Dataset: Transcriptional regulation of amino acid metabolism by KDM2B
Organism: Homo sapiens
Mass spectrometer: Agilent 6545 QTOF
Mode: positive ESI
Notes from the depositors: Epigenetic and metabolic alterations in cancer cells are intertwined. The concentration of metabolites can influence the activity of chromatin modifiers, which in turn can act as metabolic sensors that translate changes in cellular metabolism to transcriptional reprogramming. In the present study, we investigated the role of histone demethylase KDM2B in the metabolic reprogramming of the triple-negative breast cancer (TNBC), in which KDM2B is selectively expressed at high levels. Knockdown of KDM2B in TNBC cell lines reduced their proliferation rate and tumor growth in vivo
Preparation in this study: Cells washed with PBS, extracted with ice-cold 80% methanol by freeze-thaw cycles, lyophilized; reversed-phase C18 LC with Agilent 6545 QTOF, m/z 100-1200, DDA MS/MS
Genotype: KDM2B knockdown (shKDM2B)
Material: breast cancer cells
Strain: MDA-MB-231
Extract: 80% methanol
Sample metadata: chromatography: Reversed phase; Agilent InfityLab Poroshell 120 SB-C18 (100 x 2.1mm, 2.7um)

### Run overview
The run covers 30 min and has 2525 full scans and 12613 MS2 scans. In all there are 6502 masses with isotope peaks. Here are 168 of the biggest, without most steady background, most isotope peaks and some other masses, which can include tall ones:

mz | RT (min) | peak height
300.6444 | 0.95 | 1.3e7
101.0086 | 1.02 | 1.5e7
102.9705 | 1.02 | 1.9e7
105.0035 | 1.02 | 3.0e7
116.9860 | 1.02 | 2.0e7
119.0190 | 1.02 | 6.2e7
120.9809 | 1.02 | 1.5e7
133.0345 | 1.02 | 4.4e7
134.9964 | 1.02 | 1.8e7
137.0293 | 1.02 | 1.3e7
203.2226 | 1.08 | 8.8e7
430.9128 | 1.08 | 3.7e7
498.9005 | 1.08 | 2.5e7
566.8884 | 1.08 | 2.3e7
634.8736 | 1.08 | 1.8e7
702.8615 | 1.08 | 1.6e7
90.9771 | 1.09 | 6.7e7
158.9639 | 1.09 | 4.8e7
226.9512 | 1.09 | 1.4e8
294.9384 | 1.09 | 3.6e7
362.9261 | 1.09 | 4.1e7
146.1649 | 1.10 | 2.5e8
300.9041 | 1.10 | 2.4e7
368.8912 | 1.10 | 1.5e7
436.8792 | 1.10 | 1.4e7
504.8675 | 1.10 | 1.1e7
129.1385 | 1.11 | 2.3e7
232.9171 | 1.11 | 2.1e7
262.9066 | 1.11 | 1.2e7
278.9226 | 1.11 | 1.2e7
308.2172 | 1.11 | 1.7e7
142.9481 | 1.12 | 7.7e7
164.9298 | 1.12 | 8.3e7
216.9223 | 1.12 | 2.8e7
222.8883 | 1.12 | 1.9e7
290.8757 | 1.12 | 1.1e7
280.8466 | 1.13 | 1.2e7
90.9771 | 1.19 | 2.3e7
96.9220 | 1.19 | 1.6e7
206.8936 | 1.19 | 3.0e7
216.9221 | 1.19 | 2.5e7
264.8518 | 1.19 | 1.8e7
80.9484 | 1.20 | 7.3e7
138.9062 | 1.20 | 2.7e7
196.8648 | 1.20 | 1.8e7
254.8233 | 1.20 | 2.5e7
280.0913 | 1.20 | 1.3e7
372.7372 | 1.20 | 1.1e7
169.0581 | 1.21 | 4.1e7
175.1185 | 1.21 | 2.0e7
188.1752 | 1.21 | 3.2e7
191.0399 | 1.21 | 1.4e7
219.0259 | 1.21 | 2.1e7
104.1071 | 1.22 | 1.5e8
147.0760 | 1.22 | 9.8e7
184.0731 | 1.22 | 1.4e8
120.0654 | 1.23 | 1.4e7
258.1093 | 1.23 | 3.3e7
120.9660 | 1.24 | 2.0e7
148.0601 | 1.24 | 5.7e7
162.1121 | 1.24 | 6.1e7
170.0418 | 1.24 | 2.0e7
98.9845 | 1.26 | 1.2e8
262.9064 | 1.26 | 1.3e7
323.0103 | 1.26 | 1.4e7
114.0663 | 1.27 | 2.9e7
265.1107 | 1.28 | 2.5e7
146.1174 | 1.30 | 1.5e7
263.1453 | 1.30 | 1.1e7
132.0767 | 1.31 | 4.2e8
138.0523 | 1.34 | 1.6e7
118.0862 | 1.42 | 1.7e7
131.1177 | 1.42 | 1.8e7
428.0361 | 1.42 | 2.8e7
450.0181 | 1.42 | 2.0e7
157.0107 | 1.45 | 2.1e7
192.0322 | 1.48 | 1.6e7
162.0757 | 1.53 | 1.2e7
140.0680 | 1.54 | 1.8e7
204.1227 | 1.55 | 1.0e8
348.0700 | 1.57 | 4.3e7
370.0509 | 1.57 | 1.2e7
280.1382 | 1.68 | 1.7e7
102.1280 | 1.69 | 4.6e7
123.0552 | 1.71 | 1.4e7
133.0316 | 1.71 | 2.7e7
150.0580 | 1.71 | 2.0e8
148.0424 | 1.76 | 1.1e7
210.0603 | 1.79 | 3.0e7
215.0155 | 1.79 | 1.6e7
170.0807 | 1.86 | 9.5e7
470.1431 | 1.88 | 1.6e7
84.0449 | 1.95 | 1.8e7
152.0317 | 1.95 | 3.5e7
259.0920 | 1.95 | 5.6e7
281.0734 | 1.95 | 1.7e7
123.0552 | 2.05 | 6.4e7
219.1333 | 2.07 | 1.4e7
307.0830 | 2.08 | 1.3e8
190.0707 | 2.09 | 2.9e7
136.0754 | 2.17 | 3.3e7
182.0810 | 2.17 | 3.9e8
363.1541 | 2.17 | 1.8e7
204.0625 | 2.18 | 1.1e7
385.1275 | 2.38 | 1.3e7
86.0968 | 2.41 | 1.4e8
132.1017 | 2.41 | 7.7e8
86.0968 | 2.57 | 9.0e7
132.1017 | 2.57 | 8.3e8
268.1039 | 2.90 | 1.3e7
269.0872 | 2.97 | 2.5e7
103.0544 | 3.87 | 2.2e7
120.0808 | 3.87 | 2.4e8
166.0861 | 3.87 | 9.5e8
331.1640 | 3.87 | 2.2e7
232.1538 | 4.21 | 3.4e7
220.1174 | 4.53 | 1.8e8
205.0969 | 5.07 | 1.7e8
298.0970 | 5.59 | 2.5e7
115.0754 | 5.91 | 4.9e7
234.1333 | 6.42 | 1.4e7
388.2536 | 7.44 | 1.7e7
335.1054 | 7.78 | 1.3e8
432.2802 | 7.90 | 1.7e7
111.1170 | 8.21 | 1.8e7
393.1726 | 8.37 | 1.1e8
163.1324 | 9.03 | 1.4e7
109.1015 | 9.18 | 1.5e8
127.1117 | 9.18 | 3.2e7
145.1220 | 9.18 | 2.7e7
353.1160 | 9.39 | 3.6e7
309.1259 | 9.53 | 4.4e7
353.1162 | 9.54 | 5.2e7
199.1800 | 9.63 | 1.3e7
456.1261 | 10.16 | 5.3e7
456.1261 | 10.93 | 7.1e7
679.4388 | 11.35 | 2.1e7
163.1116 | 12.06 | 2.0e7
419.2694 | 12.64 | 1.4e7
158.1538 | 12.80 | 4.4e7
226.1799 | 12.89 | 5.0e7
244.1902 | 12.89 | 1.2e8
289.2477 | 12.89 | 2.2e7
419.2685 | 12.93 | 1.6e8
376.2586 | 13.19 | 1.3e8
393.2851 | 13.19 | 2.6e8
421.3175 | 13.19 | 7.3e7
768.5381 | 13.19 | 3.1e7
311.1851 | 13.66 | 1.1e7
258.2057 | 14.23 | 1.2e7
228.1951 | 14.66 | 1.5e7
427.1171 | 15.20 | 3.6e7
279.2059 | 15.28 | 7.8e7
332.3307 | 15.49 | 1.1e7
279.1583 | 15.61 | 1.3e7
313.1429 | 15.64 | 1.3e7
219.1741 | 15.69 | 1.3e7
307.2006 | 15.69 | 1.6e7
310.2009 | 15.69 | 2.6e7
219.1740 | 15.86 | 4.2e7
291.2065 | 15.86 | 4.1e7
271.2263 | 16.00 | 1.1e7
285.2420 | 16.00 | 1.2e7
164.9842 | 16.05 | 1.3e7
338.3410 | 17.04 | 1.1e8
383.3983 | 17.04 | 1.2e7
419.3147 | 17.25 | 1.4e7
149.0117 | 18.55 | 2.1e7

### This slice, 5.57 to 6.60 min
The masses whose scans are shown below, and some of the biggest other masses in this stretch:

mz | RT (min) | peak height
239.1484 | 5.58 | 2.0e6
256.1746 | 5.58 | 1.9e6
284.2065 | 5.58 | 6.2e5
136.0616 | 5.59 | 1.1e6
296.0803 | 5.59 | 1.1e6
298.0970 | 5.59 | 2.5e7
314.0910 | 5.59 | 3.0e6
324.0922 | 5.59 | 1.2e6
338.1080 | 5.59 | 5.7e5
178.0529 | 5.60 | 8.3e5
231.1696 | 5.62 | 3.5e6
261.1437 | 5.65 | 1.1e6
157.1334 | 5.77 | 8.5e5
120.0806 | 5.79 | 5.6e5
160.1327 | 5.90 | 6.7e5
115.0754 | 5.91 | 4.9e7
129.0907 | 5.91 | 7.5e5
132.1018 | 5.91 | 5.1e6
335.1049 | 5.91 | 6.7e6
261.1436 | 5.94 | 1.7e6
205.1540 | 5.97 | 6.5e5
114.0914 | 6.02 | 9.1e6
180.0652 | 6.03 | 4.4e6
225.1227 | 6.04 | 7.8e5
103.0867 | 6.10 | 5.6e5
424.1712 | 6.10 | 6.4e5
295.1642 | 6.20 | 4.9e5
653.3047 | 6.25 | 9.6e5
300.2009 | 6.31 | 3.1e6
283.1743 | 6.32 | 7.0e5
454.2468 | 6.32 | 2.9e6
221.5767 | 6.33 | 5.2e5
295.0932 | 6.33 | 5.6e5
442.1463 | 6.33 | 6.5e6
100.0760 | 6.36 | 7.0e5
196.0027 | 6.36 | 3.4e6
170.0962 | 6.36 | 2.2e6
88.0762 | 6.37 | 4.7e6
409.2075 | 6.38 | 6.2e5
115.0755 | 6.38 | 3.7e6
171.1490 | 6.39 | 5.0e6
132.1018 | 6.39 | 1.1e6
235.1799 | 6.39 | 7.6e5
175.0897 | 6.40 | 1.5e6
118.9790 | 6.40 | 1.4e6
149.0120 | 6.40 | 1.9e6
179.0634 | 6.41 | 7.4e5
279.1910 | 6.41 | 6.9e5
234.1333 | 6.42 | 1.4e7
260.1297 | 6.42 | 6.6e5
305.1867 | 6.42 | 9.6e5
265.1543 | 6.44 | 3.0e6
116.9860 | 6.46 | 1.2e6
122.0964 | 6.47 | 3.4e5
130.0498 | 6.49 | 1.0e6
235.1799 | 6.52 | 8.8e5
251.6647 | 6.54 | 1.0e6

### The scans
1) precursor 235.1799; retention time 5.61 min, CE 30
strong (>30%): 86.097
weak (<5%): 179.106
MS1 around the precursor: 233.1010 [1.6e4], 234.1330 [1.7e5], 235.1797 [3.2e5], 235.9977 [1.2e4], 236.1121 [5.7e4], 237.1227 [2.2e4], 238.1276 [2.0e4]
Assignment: Likely formula C14H22N2O ([M+H]+, ion C14H23N2O+). Estimated probability 0.98.
Peak assignments: 86.097 C5H12N+

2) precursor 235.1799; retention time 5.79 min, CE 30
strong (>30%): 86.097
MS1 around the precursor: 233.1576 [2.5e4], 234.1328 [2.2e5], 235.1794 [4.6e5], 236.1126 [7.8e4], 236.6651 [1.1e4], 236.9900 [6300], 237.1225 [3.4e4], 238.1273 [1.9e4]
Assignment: Likely formula C14H22N2O ([M+H]+, ion C14H23N2O+). Estimated probability 0.99.
Peak assignments: 86.097 C5H12N+

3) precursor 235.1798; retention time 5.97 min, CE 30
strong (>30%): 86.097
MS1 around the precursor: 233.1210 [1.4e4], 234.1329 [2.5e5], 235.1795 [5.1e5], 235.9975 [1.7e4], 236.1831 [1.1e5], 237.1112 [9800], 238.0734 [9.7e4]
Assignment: Likely formula C14H22N2O ([M+H]+, ion C14H23N2O+). Estimated probability 0.99.
Peak assignments: 86.097 C5H12N+

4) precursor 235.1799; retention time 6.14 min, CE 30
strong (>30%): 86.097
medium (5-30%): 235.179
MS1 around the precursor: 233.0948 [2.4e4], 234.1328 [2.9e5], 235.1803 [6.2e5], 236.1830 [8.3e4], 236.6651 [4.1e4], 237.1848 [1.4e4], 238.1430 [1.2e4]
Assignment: Likely formula C14H22N2O ([M+H]+, ion C14H23N2O+). Estimated probability 0.99.
Peak assignments: 235.179 C14H23N2O+ precursor | 86.097 C5H12N+

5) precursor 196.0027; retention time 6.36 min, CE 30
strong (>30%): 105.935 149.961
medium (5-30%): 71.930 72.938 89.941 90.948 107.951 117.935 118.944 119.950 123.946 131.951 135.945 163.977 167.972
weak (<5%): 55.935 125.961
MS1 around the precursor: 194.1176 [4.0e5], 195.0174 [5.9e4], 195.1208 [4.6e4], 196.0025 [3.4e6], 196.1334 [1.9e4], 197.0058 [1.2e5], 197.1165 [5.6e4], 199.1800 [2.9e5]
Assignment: Reads as inorganic or metal-containing ion. Estimated probability 0.80.

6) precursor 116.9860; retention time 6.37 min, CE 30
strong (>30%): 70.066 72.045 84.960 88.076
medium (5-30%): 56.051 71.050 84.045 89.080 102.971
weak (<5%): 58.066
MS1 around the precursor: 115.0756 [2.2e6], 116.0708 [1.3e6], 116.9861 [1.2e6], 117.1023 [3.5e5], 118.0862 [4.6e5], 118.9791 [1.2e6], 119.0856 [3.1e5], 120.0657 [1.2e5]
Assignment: Precursor loses CH4O to 84.960.

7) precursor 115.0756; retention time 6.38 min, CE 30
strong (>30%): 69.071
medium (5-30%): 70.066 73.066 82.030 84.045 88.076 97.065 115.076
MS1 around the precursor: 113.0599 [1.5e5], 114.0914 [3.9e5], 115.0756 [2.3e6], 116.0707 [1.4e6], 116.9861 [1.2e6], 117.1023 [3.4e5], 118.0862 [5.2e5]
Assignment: Precursor loses H2O to 97.065, C2H2O to 73.066, CH2O2 to 69.071. Small ions: 97.065 C6H9O+.

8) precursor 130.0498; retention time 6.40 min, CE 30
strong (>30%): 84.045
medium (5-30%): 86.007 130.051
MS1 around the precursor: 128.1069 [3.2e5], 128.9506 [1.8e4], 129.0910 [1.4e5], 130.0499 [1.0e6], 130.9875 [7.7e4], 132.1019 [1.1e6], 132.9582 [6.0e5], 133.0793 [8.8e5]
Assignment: Likely formula C5H7NO3 ([M+H]+, ion C5H8NO3+). Estimated probability 0.74.
Structure candidates for C5H7NO3 [M+H]+, most likely first: Pyroglutamic acid, O=C1CCC(C(=O)O)N1: 0.10 | not listed: 0.90
Peak assignments: 130.051 C5H8NO3+ precursor | 84.045 C4H6NO+ (CH2O2 lost)

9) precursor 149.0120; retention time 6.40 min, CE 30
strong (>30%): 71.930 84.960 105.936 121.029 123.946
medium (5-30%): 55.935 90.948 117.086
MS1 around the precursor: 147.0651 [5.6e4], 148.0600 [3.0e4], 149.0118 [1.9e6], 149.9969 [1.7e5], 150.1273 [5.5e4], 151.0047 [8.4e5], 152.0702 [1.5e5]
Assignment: Reads as inorganic or metal-containing ion. Estimated probability 0.80.

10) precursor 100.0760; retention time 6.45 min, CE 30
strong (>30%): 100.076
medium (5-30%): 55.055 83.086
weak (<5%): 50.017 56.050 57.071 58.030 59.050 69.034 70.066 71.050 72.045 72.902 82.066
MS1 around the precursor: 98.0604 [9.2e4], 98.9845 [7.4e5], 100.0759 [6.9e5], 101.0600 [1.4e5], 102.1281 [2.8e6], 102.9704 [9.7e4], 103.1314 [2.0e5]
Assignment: Precursor loses C2H4 to 72.045, CH5N to 69.034, C3H6 to 58.030, CH3NO to 55.055. Small ions: 82.066 C5H8N+, 72.045 C3H6NO+, 71.050 C4H7O+, 69.034 C4H5O+, 56.050 C3H6N+.

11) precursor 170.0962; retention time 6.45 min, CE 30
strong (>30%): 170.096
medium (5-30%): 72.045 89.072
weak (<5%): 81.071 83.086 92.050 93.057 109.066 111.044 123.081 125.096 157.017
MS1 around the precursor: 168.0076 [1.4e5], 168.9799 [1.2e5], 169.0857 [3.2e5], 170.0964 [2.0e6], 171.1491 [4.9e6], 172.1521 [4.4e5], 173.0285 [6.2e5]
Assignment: Composition C12H12N+; not identified further.

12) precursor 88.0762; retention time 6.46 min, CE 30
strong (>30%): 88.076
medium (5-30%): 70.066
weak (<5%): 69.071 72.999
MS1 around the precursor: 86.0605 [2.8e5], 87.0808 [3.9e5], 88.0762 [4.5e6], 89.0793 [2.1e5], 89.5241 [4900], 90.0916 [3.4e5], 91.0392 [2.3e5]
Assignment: Composition C4H10NO+; not identified further. Estimated probability 0.92.
Structure candidates, most likely first: Diethanolamine, OCCNCCO as [M+H-H2O]+: 0.28 | 1,2-dimethylaziridin-2-ol, CN1CC1(C)O as [M+H]+: 0.05 | 2-(1-Aziridinyl)ethanol, OCCN1CC1 as [M+H]+: 0.04 | not listed: 0.63
Peak assignments: 88.076 C4H10NO+ precursor | 70.066 C4H8N+ (H2O lost)

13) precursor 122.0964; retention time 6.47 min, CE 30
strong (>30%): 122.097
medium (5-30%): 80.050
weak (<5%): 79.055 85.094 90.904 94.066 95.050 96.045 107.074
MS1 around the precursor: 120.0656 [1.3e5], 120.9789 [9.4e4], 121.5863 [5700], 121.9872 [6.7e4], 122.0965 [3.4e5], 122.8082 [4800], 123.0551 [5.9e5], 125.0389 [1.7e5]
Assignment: Composition C8H12N+; not identified further. Estimated probability 0.95.
Structure candidates for C8H11N [M+H]+, most likely first: 2,4,6-Trimethylpyridine, Cc1cc(C)nc(C)c1: 0.43 | not listed: 0.57
Peak assignments: 122.097 C8H12N+ precursor | 107.074 C7H9N+• | 94.066 C6H8N+ (C2H4 lost) | 80.050 C5H6N+ (C3H6 lost) | 79.055 C6H7+ (C2H5N lost)

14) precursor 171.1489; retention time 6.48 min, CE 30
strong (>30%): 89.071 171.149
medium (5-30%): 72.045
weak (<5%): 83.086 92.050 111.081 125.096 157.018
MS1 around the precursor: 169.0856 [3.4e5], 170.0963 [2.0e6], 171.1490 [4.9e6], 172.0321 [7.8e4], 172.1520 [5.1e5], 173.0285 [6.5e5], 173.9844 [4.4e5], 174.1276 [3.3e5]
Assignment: Tentatively 3-Cyclohexyl-1,1-dimethylurea, CN(C)C(=O)NC1CCCCC1 (C9H18N2O, [M+H]+). Estimated probability 0.65.
Structure candidates for C9H18N2O [M+H]+, most likely first: 3-Cyclohexyl-1,1-dimethylurea, CN(C)C(=O)NC1CCCCC1: 0.65 | not listed: 0.35
Peak assignments: 171.149 C9H19N2O+ precursor | 125.096 C8H13O+ (CH6N2 lost) | 111.081 C7H11O+ (C2H8N2 lost) | 92.050 C6H6N+ | 89.071 C3H9N2O+ (C6H10 lost) | 83.086 C6H11+ (C3H8N2O lost) | 72.045 C3H6NO+ (C6H13N lost)

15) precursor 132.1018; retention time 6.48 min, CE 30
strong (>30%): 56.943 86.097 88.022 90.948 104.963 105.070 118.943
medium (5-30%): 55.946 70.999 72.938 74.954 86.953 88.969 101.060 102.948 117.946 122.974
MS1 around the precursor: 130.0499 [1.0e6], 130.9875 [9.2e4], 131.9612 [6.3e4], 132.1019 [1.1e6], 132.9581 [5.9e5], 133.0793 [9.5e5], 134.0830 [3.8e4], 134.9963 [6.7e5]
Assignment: Composition C6H14NO2+; not identified further. Some main peaks are unassigned, so the spectrum may be mixed.

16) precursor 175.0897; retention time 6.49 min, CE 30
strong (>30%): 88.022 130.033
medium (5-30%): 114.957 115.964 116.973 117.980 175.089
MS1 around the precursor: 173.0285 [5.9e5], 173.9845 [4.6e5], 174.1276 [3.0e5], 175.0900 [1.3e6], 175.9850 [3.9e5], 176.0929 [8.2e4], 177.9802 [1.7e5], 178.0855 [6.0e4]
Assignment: Likely formula C7H14N2OS ([M+H]+, ion C7H15N2OS+). Estimated probability 0.89.
Structure candidates for C7H14N2OS [M+H]+, most likely first: N,N-dimethylmorpholine-4-carbothioamide, CN(C)C(=S)N1CCOCC1: 0.37 | not listed: 0.63
Peak assignments: 175.089 C7H15N2OS+ precursor | 130.033 C5H8NOS+ (C2H7N lost) | 88.022 C3H6NS+ (C4H9NO lost)

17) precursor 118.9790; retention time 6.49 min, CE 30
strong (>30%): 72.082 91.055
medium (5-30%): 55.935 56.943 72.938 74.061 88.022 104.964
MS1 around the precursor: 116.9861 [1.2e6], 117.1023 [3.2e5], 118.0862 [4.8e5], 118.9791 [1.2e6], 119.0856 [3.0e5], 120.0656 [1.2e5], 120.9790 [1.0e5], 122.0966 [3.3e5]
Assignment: Reads as inorganic or metal-containing ion. A better scan would help confirm this. Estimated probability 0.78.

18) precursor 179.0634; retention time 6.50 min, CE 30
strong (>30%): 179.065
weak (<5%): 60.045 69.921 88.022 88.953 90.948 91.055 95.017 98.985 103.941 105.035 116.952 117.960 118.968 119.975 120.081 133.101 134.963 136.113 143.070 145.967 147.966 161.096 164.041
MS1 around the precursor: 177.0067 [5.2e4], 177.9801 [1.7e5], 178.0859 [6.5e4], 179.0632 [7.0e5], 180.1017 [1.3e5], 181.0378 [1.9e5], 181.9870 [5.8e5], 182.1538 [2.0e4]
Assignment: Reads as inorganic or metal-containing ion. A better scan would help confirm this. Estimated probability 0.78.

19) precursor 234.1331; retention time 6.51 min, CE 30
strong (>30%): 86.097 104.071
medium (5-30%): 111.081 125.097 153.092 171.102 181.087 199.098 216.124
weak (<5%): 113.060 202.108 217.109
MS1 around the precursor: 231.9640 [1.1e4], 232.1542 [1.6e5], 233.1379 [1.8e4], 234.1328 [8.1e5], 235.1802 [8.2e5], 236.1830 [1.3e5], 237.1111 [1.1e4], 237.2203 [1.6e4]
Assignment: Likely formula C10H19NO5 ([M+H]+, ion C10H20NO5+). Estimated probability 0.99. Likely class: Carboxylic acids and derivatives.
Structure candidates for C10H19NO5 [M+H]+, most likely first: Methyl pantothenate, COC(=O)CCNC(=O)C(O)C(C)(C)CO: 0.49 | 4-aminobutanoyl (2R)-2,4-dihydroxy-3,3-dimethylbutanoate, CC(C)(CO)C(O)C(=O)OC(=O)CCCN: 0.06 | not listed: 0.45
Peak assignments: 216.124 C10H18NO4+ (H2O lost) | 202.108 C9H16NO4+ (CH4O lost) | 181.087 C10H13O3+ (2 H2O + NH3 lost) | 171.102 C9H15O3+ (CH5NO2 lost) | 153.092 C9H13O2+ | 125.097 C8H13O+ | 113.060 C6H9O2+ | 111.081 C7H11O+ | 104.071 C4H10NO2+ | 86.097 C5H12N+

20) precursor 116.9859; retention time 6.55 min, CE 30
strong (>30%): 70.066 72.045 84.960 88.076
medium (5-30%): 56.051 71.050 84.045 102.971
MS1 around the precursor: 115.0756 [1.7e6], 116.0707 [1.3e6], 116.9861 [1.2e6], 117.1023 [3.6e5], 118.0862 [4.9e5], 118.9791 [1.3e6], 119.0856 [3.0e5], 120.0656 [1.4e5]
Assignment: Precursor loses CH4O to 84.960.

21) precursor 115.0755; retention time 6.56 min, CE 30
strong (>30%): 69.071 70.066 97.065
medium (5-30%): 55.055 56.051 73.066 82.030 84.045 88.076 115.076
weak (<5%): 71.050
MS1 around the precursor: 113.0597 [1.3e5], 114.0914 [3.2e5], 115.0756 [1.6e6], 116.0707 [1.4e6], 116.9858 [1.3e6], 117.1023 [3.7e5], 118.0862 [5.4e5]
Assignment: Precursor loses H2O to 97.065, C2H2O to 73.066, CH2O2 to 69.071. Small ions: 97.065 C6H9O+, 73.066 C4H9O+, 69.071 C5H9+.

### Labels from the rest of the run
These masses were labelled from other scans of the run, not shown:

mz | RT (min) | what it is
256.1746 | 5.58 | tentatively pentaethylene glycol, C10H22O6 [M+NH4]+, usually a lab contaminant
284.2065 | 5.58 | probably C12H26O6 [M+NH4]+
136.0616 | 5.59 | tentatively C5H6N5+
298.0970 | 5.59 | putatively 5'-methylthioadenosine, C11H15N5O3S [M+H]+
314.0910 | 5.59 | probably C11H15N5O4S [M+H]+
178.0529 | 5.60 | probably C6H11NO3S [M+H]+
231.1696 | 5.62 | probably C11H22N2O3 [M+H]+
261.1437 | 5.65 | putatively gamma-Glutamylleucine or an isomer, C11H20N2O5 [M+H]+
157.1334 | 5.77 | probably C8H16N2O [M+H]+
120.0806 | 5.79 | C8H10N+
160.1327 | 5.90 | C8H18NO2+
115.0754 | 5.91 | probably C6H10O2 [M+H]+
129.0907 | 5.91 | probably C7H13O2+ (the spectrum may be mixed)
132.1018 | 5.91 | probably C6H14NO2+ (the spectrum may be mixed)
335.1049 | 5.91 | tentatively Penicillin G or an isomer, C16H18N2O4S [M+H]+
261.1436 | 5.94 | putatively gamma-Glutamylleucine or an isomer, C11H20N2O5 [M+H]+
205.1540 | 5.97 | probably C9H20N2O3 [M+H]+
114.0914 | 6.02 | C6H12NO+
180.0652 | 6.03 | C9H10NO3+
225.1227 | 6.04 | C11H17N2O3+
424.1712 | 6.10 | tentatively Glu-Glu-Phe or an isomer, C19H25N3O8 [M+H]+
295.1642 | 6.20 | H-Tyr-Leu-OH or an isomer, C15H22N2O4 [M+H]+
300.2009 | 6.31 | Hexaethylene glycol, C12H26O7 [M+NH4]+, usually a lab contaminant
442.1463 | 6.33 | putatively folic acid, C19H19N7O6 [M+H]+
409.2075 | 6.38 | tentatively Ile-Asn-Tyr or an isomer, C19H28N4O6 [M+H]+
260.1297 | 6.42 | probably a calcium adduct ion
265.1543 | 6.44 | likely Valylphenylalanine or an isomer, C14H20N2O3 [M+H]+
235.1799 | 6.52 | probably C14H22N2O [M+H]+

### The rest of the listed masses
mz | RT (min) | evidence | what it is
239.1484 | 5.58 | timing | probably [M+H]+ of the molecule that gives 256.1746 (tentatively pentaethylene glycol), usually a lab contaminant
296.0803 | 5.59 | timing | probably [M+H-H2O]+ of the molecule that gives 314.0910 (C11H15N5O4S)
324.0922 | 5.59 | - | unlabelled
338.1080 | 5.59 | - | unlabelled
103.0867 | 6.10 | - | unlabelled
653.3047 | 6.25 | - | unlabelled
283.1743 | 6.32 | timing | probably [M+H]+ of the molecule that gives 300.2009 (Hexaethylene glycol), usually a lab contaminant
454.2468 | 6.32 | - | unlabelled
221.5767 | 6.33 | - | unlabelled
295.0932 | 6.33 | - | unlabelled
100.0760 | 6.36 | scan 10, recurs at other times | unlabelled (perhaps background, or a peak's tail)
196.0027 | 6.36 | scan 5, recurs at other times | probably an inorganic or metal-containing ion (perhaps background, or a peak's tail)
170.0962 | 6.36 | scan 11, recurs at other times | probably C12H12N+ (perhaps background, or a peak's tail)
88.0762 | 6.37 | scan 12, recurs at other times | C4H10NO+ (perhaps background, or a peak's tail)
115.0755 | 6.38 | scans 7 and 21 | unlabelled
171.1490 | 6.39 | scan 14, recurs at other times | tentatively 3-Cyclohexyl-1,1-dimethylurea, C9H18N2O [M+H]+ (perhaps background, or a peak's tail)
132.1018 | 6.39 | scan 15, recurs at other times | probably C6H14NO2+ (the spectrum may be mixed) (perhaps background, or a peak's tail)
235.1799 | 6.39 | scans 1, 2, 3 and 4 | probably C14H22N2O [M+H]+
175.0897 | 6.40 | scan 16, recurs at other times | probably C7H14N2OS [M+H]+ (perhaps background, or a peak's tail)
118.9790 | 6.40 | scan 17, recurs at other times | probably an inorganic or metal-containing ion (perhaps background, or a peak's tail)
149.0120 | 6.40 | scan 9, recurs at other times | probably an inorganic or metal-containing ion (perhaps background, or a peak's tail)
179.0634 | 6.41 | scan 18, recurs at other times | probably an inorganic or metal-containing ion (perhaps background, or a peak's tail)
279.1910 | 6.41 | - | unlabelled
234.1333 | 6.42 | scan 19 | probably C10H19NO5 [M+H]+
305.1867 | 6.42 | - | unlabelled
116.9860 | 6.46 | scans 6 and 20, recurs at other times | unlabelled (perhaps background, or a peak's tail)
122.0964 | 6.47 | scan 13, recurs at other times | C8H12N+ (perhaps background, or a peak's tail)
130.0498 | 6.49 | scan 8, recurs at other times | probably C5H7NO3 [M+H]+ (perhaps background, or a peak's tail)
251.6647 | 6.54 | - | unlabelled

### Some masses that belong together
- At 5.58 min, 2 masses probably come from one molecule, tentatively pentaethylene glycol (C10H22O6), usually a lab contaminant: 256.1746 [M+NH4]+ and 239.1484 [M+H]+.
- At 5.59 min, 2 masses probably come from one molecule, C11H15N5O4S: 314.0910 [M+H]+ and 296.0803 [M+H-H2O]+.
- At 6.31 min, 2 masses probably come from one molecule, Hexaethylene glycol (C12H26O7), usually a lab contaminant: 300.2009 [M+NH4]+ and 283.1743 [M+H]+.